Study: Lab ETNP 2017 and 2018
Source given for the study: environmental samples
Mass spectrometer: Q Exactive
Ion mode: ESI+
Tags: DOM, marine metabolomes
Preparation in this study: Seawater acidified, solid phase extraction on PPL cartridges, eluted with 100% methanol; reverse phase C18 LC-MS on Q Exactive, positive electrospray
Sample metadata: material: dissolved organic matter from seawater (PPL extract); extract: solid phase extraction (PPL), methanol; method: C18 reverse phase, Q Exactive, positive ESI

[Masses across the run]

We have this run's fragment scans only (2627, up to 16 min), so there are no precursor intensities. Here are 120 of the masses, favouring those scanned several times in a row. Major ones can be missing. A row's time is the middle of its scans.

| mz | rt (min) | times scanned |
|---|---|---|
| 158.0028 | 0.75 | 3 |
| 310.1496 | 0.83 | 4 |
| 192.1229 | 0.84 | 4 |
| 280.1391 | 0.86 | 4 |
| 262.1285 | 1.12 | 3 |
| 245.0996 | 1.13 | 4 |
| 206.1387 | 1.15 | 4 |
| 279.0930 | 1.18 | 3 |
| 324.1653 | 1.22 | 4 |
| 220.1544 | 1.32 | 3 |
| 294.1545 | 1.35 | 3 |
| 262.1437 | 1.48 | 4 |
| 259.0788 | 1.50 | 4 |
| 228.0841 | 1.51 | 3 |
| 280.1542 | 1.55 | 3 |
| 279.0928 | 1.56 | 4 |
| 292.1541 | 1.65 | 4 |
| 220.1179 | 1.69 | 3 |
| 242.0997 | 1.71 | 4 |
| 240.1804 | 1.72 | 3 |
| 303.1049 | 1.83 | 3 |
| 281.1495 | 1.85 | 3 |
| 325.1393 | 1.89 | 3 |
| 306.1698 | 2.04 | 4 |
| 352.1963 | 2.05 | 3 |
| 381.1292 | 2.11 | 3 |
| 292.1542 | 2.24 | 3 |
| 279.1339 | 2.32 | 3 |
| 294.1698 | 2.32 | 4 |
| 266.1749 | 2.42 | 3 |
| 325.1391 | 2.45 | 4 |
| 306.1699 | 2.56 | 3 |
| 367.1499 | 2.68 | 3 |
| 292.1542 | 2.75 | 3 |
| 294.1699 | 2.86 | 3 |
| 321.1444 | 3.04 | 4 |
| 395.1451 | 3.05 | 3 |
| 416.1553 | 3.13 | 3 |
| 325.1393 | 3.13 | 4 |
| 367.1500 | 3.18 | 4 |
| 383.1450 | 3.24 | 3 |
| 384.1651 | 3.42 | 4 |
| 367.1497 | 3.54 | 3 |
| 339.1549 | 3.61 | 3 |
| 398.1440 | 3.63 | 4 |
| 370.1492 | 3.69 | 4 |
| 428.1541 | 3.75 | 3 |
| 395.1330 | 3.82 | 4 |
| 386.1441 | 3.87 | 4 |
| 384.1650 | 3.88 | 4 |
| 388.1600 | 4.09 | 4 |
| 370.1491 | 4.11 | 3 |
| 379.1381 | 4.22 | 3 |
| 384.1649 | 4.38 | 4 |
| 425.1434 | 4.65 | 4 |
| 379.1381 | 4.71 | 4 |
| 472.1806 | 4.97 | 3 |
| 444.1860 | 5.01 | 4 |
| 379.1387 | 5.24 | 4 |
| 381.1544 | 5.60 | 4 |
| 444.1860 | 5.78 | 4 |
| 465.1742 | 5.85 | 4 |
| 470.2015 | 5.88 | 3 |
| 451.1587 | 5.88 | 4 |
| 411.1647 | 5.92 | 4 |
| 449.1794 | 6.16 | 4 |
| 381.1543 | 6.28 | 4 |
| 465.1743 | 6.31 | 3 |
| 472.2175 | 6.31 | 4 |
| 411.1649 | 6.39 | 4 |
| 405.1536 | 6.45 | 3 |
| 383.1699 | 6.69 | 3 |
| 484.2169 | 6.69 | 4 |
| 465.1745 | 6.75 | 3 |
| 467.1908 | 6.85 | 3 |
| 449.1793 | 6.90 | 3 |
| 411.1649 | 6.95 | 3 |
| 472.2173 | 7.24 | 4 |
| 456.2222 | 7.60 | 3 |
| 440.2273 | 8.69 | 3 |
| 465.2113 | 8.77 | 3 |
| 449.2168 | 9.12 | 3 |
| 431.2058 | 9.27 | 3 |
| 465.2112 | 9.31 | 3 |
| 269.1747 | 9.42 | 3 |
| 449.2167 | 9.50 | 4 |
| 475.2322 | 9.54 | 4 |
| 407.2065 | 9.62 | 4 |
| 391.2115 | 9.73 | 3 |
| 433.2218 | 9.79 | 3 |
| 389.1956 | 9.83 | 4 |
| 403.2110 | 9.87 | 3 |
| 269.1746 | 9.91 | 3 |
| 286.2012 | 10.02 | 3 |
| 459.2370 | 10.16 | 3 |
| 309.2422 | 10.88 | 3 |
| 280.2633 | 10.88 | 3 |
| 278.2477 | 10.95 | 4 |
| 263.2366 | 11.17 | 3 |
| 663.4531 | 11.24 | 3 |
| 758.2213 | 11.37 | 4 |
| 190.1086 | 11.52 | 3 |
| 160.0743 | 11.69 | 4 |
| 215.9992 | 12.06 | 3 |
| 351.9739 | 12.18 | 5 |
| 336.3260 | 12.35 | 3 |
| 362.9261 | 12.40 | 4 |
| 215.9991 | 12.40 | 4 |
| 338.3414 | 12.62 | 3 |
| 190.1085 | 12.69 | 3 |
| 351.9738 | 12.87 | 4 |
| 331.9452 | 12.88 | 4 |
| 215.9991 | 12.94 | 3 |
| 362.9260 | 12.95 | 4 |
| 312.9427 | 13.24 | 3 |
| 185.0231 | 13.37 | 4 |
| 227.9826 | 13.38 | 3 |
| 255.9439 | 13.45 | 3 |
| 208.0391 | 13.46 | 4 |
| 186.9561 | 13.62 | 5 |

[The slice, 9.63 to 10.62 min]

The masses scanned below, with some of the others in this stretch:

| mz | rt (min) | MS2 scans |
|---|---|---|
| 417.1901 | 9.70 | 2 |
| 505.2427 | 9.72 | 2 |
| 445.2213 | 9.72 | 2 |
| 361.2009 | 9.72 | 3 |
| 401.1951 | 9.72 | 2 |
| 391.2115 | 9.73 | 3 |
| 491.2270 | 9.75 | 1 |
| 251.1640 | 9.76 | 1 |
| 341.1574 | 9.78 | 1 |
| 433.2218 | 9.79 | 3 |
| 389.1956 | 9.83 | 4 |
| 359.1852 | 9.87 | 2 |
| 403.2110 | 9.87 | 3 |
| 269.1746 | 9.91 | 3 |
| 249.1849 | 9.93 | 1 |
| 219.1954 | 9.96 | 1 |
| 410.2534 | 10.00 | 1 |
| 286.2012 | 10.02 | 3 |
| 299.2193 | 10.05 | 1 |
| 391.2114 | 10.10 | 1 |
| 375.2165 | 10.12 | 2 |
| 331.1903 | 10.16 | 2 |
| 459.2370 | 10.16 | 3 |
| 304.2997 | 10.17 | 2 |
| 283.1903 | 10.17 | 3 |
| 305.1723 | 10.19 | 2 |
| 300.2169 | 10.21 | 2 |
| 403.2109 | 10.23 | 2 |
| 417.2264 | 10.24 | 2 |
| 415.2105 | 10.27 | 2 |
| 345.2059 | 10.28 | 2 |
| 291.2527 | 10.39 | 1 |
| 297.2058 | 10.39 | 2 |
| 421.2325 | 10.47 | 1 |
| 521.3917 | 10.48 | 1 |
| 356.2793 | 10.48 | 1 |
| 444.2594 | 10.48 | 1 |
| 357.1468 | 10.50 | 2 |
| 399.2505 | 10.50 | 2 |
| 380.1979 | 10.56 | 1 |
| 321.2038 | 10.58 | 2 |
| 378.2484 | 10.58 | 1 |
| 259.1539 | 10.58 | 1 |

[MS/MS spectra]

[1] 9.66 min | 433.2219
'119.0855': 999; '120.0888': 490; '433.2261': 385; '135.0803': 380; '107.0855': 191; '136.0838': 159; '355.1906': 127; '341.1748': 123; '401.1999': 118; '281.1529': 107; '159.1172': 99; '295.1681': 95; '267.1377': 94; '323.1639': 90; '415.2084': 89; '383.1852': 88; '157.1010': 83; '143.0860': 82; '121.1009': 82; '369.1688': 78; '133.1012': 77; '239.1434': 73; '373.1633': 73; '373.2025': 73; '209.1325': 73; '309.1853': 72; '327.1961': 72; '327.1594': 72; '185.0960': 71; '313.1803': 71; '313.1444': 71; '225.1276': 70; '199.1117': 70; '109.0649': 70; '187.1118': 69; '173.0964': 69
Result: Composition C24H33O7+; not identified further.
Peak formulas, by exact mass: 433.2261 precursor; 383.1852 C23H27O5+; 369.1688 C22H25O5+; 355.1906 C22H27O4+; 341.1748 C21H25O4+; 327.1961 C21H27O3+; 327.1594 C20H23O4+; 323.1639 C21H23O3+; 313.1803 C20H25O3+; 313.1444 C19H21O4+; 309.1853 C21H25O2+; 281.1529 C19H21O2+; 267.1377 C18H19O2+; 239.1434 C17H19O+; 225.1276 C16H17O+; 209.1325 C16H17+; 199.1117 C14H15O+; 187.1118 C13H15O+; 185.0960 C13H13O+; 173.0964 C12H13O+; 159.1172 C12H15+; 157.1010 C12H13+; 143.0860 C11H11+; 135.0803 C9H11O+; 133.1012 C10H13+; 121.1009 C9H13+; 119.0855 C9H11+; 109.0649 C7H9O+; 107.0855 C8H11+

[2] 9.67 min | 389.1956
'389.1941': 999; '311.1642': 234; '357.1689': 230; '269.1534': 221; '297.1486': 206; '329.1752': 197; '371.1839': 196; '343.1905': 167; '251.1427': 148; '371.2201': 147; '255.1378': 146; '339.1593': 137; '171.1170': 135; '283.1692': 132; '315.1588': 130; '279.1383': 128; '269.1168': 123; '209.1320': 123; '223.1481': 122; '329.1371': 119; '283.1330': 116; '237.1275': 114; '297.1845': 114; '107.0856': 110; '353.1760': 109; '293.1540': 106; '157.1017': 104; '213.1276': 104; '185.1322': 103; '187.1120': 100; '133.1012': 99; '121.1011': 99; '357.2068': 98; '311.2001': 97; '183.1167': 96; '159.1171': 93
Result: Composition C22H29O6+; not identified further.
Peak formulas, by exact mass: 389.1941 precursor; 357.1689 C21H25O5+; 343.1905 C21H27O4+; 339.1593 C21H23O4+; 329.1752 C20H25O4+; 315.1588 C19H23O4+; 311.2001 C21H27O2+; 311.1642 C20H23O3+; 297.1845 C20H25O2+; 297.1486 C19H21O3+; 293.1540 C20H21O2+; 283.1692 C19H23O2+; 283.1330 C18H19O3+; 279.1383 C19H19O2+; 269.1534 C18H21O2+; 269.1168 C17H17O3+; 255.1378 C17H19O2+; 251.1427 C18H19O+; 237.1275 C17H17O+; 223.1481 C17H19+; 213.1276 C15H17O+; 209.1320 C16H17+; 187.1120 C13H15O+; 185.1322 C14H17+; 183.1167 C14H15+; 171.1170 C13H15+; 159.1171 C12H15+; 157.1017 C12H13+; 133.1012 C10H13+; 121.1011 C9H13+; 107.0856 C8H11+

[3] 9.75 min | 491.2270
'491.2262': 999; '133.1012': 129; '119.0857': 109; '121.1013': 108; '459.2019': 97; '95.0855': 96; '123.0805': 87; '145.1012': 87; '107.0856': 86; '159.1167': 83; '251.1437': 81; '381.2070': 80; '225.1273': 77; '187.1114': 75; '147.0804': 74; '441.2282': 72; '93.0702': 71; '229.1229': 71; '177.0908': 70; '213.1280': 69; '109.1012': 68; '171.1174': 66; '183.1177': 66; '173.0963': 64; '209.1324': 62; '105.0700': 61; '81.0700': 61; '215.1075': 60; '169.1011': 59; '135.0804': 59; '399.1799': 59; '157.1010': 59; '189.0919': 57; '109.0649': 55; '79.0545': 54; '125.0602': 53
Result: Ion C26H35O9+, likely [M+H]+ of C26H34O9; structure open.
Candidates for C26H34O9 [M+H]+, with the chance of each: 4-Ketoretinoic acid glucuronide, CC(C=CC1=C(C)C(=O)CCC1(C)C)=CC=CC(C)=CC(=O)OC1OC(C(=O)O)C(O)C(O)C1O 20%; 4-Oxo-9-cis-retinoyl-beta-glucuronide, CC(C=CC1=C(C)CCC(=O)C1(C)C)=CC=CC(C)=CC(=O)OC1OC(C(=O)O)C(O)C(O)C1O 5%; something else 75%
Peak formulas, by exact mass: 491.2262 precursor; 459.2019 C25H31O8+; 399.1799 C23H27O6+; 381.2070 C24H29O4+; 251.1437 C18H19O+; 229.1229 C15H17O2+; 225.1273 C16H17O+; 215.1075 C14H15O2+; 213.1280 C15H17O+; 209.1324 C16H17+; 189.0919 C12H13O2+; 187.1114 C13H15O+; 183.1177 C14H15+; 177.0908 C11H13O2+; 173.0963 C12H13O+; 171.1174 C13H15+; 169.1011 C13H13+; 159.1167 C12H15+; 157.1010 C12H13+; 147.0804 C10H11O+; 145.1012 C11H13+; 135.0804 C9H11O+; 133.1012 C10H13+; 125.0602 C7H9O2+; 123.0805 C8H11O+; 121.1013 C9H13+; 119.0857 C9H11+; 109.1012 C8H13+; 109.0649 C7H9O+; 107.0856 C8H11+; 105.0700 C8H9+; 95.0855 C7H11+; 93.0702 C7H9+; 81.0700 C6H9+; 79.0545 C6H7+

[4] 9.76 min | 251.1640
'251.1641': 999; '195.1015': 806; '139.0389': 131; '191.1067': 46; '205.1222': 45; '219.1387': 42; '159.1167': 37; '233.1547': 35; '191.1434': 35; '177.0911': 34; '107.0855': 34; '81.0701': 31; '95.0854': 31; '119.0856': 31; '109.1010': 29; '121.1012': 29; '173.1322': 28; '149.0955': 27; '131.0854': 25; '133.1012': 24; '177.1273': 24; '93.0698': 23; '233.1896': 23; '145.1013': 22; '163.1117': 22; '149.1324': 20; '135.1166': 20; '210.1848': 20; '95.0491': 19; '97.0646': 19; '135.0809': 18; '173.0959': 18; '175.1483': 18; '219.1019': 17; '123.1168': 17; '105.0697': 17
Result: Tentatively 3,5-Di-Tert-Butyl-4-Hydroxybenzoic Acid, CC(C)(C)c1cc(C(=O)O)cc(C(C)(C)C)c1O (C15H22O3, [M+H]+). Class: Benzene and substituted derivatives.
Candidates for C15H22O3 [M+H]+, with the chance of each: 3,5-Di-Tert-Butyl-4-Hydroxybenzoic Acid, CC(C)(C)c1cc(C(=O)O)cc(C(C)(C)C)c1O 52%; something else 48%
Peak formulas, by exact mass: 251.1641 precursor; 219.1387 C14H19O2+; 205.1222 C13H17O2+; 195.1015 C11H15O3+; 191.1434 C13H19O+; 191.1067 C12H15O2+; 177.0911 C11H13O2+; 159.1167 C12H15+; 139.0389 C7H7O3+; 107.0855 C8H11+

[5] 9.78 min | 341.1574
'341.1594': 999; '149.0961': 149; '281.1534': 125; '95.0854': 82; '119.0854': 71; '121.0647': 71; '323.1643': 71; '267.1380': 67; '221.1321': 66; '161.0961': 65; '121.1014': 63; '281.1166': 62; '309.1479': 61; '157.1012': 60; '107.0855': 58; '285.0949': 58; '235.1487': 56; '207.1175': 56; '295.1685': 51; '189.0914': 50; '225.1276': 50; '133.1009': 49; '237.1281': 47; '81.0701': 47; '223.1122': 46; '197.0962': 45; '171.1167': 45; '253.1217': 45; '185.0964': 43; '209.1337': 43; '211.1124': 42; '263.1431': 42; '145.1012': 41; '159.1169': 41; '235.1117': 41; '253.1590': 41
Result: Precursor loses C4H8 to 285.0949. Small ions: 171.1167 C13H15+, 159.1169 C12H15+, 157.1012 C12H13+, 149.0961 C10H13O+, 145.1012 C11H13+, 133.1009 C10H13+, 121.1014 C9H13+, 121.0647 C8H9O+, 119.0854 C9H11+, 107.0855 C8H11+, 95.0854 C7H11+, 81.0701 C6H9+. Candidate ion formulas, none certain: C21H25O2S+ 0.26. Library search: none.

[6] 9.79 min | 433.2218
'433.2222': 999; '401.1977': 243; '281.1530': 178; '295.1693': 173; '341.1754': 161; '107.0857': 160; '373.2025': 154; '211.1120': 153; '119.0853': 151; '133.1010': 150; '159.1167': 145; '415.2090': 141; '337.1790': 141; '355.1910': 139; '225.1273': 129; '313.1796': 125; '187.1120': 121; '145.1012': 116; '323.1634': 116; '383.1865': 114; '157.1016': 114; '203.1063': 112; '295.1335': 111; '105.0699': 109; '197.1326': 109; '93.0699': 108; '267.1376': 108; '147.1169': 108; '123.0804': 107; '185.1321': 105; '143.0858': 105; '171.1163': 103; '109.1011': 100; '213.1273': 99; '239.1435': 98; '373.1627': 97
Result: Composition C24H33O7+; not identified further.
Peak formulas, by exact mass: 433.2222 precursor; 383.1865 C23H27O5+; 355.1910 C22H27O4+; 341.1754 C21H25O4+; 337.1790 C22H25O3+; 323.1634 C21H23O3+; 313.1796 C20H25O3+; 295.1693 C20H23O2+; 281.1530 C19H21O2+; 267.1376 C18H19O2+; 239.1435 C17H19O+; 225.1273 C16H17O+; 213.1273 C15H17O+; 211.1120 C15H15O+; 203.1063 C13H15O2+; 197.1326 C15H17+; 187.1120 C13H15O+; 185.1321 C14H17+; 171.1163 C13H15+; 159.1167 C12H15+; 157.1016 C12H13+; 147.1169 C11H15+; 145.1012 C11H13+; 143.0858 C11H11+; 133.1010 C10H13+; 123.0804 C8H11O+; 119.0853 C9H11+; 109.1011 C8H13+; 107.0857 C8H11+; 105.0699 C8H9+; 93.0699 C7H9+

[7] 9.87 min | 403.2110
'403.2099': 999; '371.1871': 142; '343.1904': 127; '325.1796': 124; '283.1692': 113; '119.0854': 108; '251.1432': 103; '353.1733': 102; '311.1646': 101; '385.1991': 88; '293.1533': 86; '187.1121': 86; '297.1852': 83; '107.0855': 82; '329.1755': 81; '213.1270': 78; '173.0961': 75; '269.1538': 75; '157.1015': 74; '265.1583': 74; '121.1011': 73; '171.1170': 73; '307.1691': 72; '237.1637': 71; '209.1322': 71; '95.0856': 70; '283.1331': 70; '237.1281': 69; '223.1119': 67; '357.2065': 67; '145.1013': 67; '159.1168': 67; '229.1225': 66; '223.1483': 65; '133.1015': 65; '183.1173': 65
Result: Composition C23H31O6+; not identified further.
Peak formulas, by exact mass: 403.2099 precursor; 357.2065 C22H29O4+; 343.1904 C21H27O4+; 329.1755 C20H25O4+; 325.1796 C21H25O3+; 311.1646 C20H23O3+; 307.1691 C21H23O2+; 297.1852 C20H25O2+; 293.1533 C20H21O2+; 283.1692 C19H23O2+; 283.1331 C18H19O3+; 269.1538 C18H21O2+; 265.1583 C19H21O+; 251.1432 C18H19O+; 237.1637 C18H21+; 237.1281 C17H17O+; 229.1225 C15H17O2+; 223.1483 C17H19+; 223.1119 C16H15O+; 213.1270 C15H17O+; 209.1322 C16H17+; 187.1121 C13H15O+; 183.1173 C14H15+; 173.0961 C12H13O+; 171.1170 C13H15+; 159.1168 C12H15+; 157.1015 C12H13+; 145.1013 C11H13+; 133.1015 C10H13+; 121.1011 C9H13+; 119.0854 C9H11+; 107.0855 C8H11+; 95.0856 C7H11+

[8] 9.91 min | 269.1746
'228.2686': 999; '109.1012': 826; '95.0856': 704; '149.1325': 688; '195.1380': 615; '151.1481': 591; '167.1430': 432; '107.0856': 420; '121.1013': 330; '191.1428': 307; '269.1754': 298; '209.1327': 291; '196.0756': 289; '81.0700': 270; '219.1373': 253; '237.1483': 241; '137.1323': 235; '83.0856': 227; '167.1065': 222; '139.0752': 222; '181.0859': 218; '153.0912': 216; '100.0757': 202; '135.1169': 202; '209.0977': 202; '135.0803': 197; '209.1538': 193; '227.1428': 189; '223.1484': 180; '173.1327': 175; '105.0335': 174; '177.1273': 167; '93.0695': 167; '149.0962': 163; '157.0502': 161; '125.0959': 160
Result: Ion C15H25O4+, likely [M+H]+ of C15H24O4; structure open.
Peak formulas, by exact mass: 269.1754 precursor; 237.1483 C14H21O3+; 219.1373 C14H19O2+; 209.1538 C13H21O2+; 195.1380 C12H19O2+; 191.1428 C13H19O+; 181.0859 C10H13O3+; 177.1273 C12H17O+; 173.1327 C13H17+; 167.1430 C11H19O+; 167.1065 C10H15O2+; 157.0502 C7H9O4+; 153.0912 C9H13O2+; 151.1481 C11H19+; 149.1325 C11H17+; 149.0962 C10H13O+; 139.0752 C8H11O2+; 137.1323 C10H17+; 135.1169 C10H15+; 135.0803 C9H11O+; 125.0959 C8H13O+; 121.1013 C9H13+; 109.1012 C8H13+; 107.0856 C8H11+; 105.0335 C7H5O+; 95.0856 C7H11+; 93.0695 C7H9+; 83.0856 C6H11+; 81.0700 C6H9+

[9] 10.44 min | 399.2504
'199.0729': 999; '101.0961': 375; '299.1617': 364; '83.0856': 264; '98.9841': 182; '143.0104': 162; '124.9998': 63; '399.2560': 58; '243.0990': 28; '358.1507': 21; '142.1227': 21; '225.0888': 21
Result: C18H39O7P, seen as [M+H]+. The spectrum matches Tri(butoxyethyl)phosphate, CCCCOCCOP(=O)(OCCOCCCC)OCCOCCCC (MSI level 2). Belongs to Organic phosphoric acids and derivatives.
Peak formulas, by exact mass: 299.1617 C12H28O6P+ from *OP(=O)(OCCOCCCC)OCCOCCCC; 243.0990 C8H20O6P+; 225.0888 C8H18O5P+; 199.0729 C6H16O5P+; 143.0104 C2H8O5P+; 124.9998 C2H6O4P+; 101.0961 C6H13O+ from *CCOCCCC; 98.9841 H4O4P+; 83.0856 C6H11+

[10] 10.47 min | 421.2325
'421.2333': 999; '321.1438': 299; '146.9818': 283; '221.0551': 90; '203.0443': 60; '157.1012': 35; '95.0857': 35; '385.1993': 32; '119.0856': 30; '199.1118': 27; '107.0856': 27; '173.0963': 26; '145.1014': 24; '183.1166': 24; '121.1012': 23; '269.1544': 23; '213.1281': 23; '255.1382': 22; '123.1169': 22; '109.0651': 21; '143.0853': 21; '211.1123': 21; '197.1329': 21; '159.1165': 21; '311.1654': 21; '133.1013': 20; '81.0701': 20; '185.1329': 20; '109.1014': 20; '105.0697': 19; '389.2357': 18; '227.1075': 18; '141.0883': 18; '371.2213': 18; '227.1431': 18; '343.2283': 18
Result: Appears at about the same time as scan 9, and the two masses fit one molecule, C18H39O7P, as [M+H]+ there and [M+Na]+ here. [M+Na]+ of C18H39O7P, probably Tri(butoxyethyl)phosphate, CCCCOCCOP(=O)(OCCOCCCC)OCCOCCCC. Class: Organic phosphoric acids and derivatives.
Candidates for C18H39O7P [M+Na]+, with the chance of each: Tri(butoxyethyl)phosphate, CCCCOCCOP(=O)(OCCOCCCC)OCCOCCCC 77%; tris[2-(2-methylpropoxy)ethyl] phosphate, CC(C)COCCOP(=O)(OCCOCC(C)C)OCCOCC(C)C 7%; something else 16%
Peak formulas, by exact mass: 421.2333 precursor; 321.1438 C12H27NaO6P+; 227.1431 C16H19O+; 221.0551 C6H15NaO5P+; 213.1281 C15H17O+; 203.0443 C6H13NaO4P+; 199.1118 C14H15O+; 197.1329 C15H17+; 185.1329 C14H17+; 183.1166 C14H15+; 173.0963 C12H13O+; 159.1165 C12H15+; 157.1012 C12H13+; 146.9818 C2H5NaO4P+; 145.1014 C11H13+; 143.0853 C11H11+; 141.0883 C6H14NaO2+; 133.1013 C10H13+; 123.1169 C9H15+; 121.1012 C9H13+; 119.0856 C9H11+; 109.1014 C8H13+; 109.0651 C7H9O+; 107.0856 C8H11+; 105.0697 C8H9+; 95.0857 C7H11+; 81.0701 C6H9+

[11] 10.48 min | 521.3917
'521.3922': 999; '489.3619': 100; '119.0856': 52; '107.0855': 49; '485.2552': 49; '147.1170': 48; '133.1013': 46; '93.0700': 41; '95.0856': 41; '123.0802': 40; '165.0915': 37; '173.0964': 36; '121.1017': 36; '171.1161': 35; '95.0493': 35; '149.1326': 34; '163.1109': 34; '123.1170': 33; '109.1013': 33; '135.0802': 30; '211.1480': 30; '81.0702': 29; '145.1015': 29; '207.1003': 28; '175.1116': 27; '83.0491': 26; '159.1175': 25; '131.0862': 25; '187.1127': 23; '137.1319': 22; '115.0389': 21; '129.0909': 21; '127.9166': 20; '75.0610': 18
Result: Small ions: 165.0915 C10H13O2+, 149.1326 C11H17+, 147.1170 C11H15+, 145.1015 C11H13+, 135.0802 C9H11O+, 133.1013 C10H13+, 129.0909 C7H13O2+, 123.1170 C9H15+, 123.0802 C8H11O+, 121.1017 C9H13+, 119.0856 C9H11+, 115.0389 C5H7O3+, 109.1013 C8H13+, 107.0855 C8H11+, 95.0856 C7H11+, 95.0493 C6H7O+, 93.0700 C7H9+, 83.0491 C5H7O+, 81.0702 C6H9+. No formula scored well. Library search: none.

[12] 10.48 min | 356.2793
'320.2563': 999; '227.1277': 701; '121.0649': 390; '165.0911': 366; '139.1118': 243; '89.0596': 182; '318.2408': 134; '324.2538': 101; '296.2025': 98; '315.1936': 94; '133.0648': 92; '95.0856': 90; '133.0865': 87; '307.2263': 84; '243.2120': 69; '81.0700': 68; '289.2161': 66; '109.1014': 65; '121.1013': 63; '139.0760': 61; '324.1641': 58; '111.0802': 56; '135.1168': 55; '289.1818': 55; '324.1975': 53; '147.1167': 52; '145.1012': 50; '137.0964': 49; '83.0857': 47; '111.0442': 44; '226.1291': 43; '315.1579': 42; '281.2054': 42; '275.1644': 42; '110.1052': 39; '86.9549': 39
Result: Composition C20H38NO4+; not identified further.
Peak formulas, by exact mass: 324.2538 C19H34NO3+; 307.2263 C19H31O3+; 289.2161 C19H29O2+; 227.1277 C12H19O4+; 165.0911 C10H13O2+; 147.1167 C11H15+; 145.1012 C11H13+; 139.1118 C9H15O+; 139.0760 C8H11O2+; 137.0964 C9H13O+; 135.1168 C10H15+; 133.0648 C9H9O+; 121.1013 C9H13+; 121.0649 C8H9O+; 111.0802 C7H11O+; 111.0442 C6H7O2+; 109.1014 C8H13+; 95.0856 C7H11+; 83.0857 C6H11+; 81.0700 C6H9+

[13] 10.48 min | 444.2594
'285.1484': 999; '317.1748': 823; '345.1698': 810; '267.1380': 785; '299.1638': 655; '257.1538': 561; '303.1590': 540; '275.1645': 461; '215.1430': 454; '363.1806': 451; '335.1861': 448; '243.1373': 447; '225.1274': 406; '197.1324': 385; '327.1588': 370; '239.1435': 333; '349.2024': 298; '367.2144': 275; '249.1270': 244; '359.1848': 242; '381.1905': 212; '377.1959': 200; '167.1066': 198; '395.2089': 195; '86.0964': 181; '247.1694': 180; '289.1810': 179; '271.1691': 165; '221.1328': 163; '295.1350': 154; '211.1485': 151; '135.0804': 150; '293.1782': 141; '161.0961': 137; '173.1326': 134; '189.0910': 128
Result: Ion C22H38NO8+, likely [M+NH4]+ of C22H34O8; structure open.
Peak formulas, by exact mass: 381.1905 C20H29O7+; 377.1959 C21H29O6+; 363.1806 C20H27O6+; 359.1848 C21H27O5+; 345.1698 C20H25O5+; 335.1861 C19H27O5+; 327.1588 C20H23O4+; 317.1748 C19H25O4+; 299.1638 C19H23O3+; 293.1782 C20H23NO+•; 247.1694 C16H23O2+; 243.1373 C16H19O2+; 239.1435 C17H19O+; 225.1274 C16H17O+; 221.1328 C17H17+; 215.1430 C15H19O+; 211.1485 C16H19+; 197.1324 C15H17+; 189.0910 C12H13O2+; 173.1326 C13H17+; 167.1066 C10H15O2+; 161.0961 C11H13O+; 135.0804 C9H11O+

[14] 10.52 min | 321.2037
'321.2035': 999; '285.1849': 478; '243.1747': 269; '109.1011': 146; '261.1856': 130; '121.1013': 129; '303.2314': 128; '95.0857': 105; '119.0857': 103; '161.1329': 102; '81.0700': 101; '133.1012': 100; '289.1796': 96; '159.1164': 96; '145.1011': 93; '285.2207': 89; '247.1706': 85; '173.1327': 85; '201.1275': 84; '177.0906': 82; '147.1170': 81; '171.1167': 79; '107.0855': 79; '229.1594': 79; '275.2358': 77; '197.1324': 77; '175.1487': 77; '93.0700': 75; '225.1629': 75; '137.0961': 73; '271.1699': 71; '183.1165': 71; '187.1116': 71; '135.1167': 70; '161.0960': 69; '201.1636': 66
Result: Composition C17H30NaO4+; not identified further. This ion alone may not settle the call.
Peak formulas, by exact mass: 321.2035 precursor; 261.1856 C17H25O2+; 243.1747 C17H23O+; 229.1594 C16H21O+; 225.1629 C17H21+; 201.1636 C15H21+; 201.1275 C14H17O+; 197.1324 C15H17+; 183.1165 C14H15+; 175.1487 C13H19+; 173.1327 C13H17+; 171.1167 C13H15+; 161.1329 C12H17+; 161.0960 C11H13O+; 159.1164 C12H15+; 147.1170 C11H15+; 145.1011 C11H13+; 137.0961 C9H13O+; 135.1167 C10H15+; 133.1012 C10H13+; 121.1013 C9H13+; 119.0857 C9H11+; 109.1011 C8H13+; 107.0855 C8H11+; 95.0857 C7H11+; 93.0700 C7H9+; 81.0700 C6H9+

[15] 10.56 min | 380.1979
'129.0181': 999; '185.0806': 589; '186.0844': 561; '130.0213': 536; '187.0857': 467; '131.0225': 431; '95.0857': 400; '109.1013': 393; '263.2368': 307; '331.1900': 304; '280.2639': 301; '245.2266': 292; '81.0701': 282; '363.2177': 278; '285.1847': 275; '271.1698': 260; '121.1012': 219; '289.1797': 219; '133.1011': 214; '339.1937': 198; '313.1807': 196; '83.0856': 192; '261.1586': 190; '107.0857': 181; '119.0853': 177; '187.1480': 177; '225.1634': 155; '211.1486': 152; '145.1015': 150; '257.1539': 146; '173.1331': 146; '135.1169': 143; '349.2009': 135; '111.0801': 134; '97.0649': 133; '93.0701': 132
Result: Small ions: 145.1015 C11H13+, 135.1169 C10H15+, 133.1011 C10H13+, 129.0181 C5H5O4+, 121.1012 C9H13+, 119.0853 C9H11+, 111.0801 C7H11O+, 109.1013 C8H13+, 107.0857 C8H11+, 97.0649 C6H9O+, 95.0857 C7H11+, 93.0701 C7H9+, 83.0856 C6H11+, 81.0701 C6H9+. No formula scored well. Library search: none.

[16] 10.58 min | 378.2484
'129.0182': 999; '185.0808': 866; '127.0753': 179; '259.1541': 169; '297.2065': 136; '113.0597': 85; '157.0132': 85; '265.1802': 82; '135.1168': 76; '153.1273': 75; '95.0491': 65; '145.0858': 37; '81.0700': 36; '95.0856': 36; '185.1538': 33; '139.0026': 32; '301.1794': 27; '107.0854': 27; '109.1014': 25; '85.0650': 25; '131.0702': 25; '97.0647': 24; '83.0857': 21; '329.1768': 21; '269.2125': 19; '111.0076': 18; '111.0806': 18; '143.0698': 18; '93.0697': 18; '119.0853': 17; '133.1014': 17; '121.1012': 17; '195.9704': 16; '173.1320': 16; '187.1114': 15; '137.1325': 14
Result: Tentatively Tributyl citrate, CCCCOC(=O)CC(O)(CC(=O)OCCCC)C(=O)OCCCC (C18H32O7, [M+NH4]+). Class: Carboxylic acids and derivatives.
Candidates for C18H32O7 [M+NH4]+, with the chance of each: Tributyl citrate, CCCCOC(=O)CC(O)(CC(=O)OCCCC)C(=O)OCCCC 58%; tris(2-methylpropyl) 2-hydroxypropane-1,2,3-tricarboxylate, CC(C)COC(=O)CC(O)(CC(=O)OCC(C)C)C(=O)OCC(C)C 10%; CCCCOC(=O)CC(O)(CC(=O)OCC(C)C)C(=O)OCC(C)C 4%; something else 28%
Peak formulas, by exact mass: 297.2065 C17H29O4+; 265.1802 C16H25O3+; 259.1541 C13H23O5+; 185.0808 C9H13O4+; 157.0132 C6H5O5+; 153.1273 C10H17O+; 135.1168 C10H15+; 129.0182 C5H5O4+; 127.0753 C7H11O2+; 113.0597 C6H9O2+; 95.0491 C6H7O+

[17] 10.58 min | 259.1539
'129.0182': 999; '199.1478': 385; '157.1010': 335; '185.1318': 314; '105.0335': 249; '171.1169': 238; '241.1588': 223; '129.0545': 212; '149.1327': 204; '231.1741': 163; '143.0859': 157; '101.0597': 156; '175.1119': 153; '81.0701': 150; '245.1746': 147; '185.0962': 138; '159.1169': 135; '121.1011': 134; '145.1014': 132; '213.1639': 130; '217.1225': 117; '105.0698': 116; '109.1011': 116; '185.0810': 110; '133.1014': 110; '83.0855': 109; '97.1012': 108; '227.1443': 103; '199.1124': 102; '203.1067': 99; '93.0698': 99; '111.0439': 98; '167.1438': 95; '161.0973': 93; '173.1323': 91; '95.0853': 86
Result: Ion C13H23O5+, likely [M+H]+ of C13H22O5; structure open.
Peak formulas, by exact mass: 185.0810 C9H13O4+; 175.1119 C12H15O+; 167.1438 C11H19O+; 159.1169 C12H15+; 157.1010 C12H13+; 149.1327 C11H17+; 145.1014 C11H13+; 143.0859 C11H11+; 133.1014 C10H13+; 129.0545 C6H9O3+; 129.0182 C5H5O4+; 121.1011 C9H13+; 111.0439 C6H7O2+; 109.1011 C8H13+; 105.0698 C8H9+; 105.0335 C7H5O+; 101.0597 C5H9O2+; 97.1012 C7H13+; 95.0853 C7H11+; 93.0698 C7H9+; 83.0855 C6H11+; 81.0701 C6H9+

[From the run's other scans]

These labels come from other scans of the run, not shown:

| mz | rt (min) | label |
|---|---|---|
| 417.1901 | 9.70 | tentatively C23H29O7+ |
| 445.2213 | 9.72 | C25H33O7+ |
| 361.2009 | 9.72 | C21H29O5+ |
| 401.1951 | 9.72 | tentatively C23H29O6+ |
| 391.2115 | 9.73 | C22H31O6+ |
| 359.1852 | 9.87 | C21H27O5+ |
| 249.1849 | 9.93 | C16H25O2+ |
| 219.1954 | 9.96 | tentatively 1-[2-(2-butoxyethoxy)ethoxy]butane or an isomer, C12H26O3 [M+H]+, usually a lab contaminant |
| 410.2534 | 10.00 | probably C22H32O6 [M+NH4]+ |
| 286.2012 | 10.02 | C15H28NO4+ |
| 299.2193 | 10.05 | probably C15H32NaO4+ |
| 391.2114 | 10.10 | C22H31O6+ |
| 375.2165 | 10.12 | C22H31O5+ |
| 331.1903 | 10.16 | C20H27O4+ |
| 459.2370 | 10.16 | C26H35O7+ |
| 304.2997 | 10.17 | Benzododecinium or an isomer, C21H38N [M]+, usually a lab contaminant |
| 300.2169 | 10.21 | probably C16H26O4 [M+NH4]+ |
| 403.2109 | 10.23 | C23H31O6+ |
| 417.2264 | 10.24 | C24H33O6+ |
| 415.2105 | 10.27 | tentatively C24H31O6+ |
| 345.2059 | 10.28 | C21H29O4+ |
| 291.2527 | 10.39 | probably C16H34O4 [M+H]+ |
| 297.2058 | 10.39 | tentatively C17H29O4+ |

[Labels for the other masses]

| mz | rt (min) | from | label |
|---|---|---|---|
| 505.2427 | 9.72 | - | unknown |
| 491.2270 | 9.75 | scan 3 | probably C26H34O9 [M+H]+ |
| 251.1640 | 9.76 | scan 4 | tentatively 3,5-Di-Tert-Butyl-4-Hydroxybenzoic Acid, C15H22O3 [M+H]+, usually a lab contaminant |
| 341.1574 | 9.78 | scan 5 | unknown |
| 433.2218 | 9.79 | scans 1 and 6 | C24H33O7+ |
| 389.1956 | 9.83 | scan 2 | C22H29O6+ |
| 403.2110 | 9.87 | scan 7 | C23H31O6+ |
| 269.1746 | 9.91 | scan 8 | probably C15H24O4 [M+H]+ |
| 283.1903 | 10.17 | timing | probably [M+H]+ of the molecule that gives 300.2169 (C16H26O4) |
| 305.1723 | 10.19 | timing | probably [M+Na]+ of the molecule that gives 300.2169 (C16H26O4) |
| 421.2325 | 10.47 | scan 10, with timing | probably [M+Na]+ of the molecule that gives 399.2505 (putatively Tri(butoxyethyl)phosphate), usually a lab contaminant |
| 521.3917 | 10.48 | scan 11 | unknown |
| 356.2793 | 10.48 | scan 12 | C20H38NO4+ |
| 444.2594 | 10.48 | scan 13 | probably C22H34O8 [M+NH4]+ |
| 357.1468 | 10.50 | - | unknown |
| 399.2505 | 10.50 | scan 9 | putatively Tri(butoxyethyl)phosphate, C18H39O7P [M+H]+, usually a lab contaminant |
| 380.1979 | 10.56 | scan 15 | unknown |
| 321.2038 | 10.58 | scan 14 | probably C17H30NaO4+ |
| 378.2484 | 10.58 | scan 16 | tentatively Tributyl citrate, C18H32O7 [M+NH4]+, usually a lab contaminant |
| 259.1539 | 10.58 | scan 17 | probably C13H22O5 [M+H]+ |

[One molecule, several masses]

- At 10.21 min, 3 masses probably come from one molecule, C16H26O4: 300.2169 [M+NH4]+, 283.1903 [M+H]+ and 305.1723 [M+Na]+.
- At 10.50 min, 2 masses probably come from one molecule, putatively Tri(butoxyethyl)phosphate (C18H39O7P), usually a lab contaminant: 399.2505 [M+H]+ and 421.2325 [M+Na]+.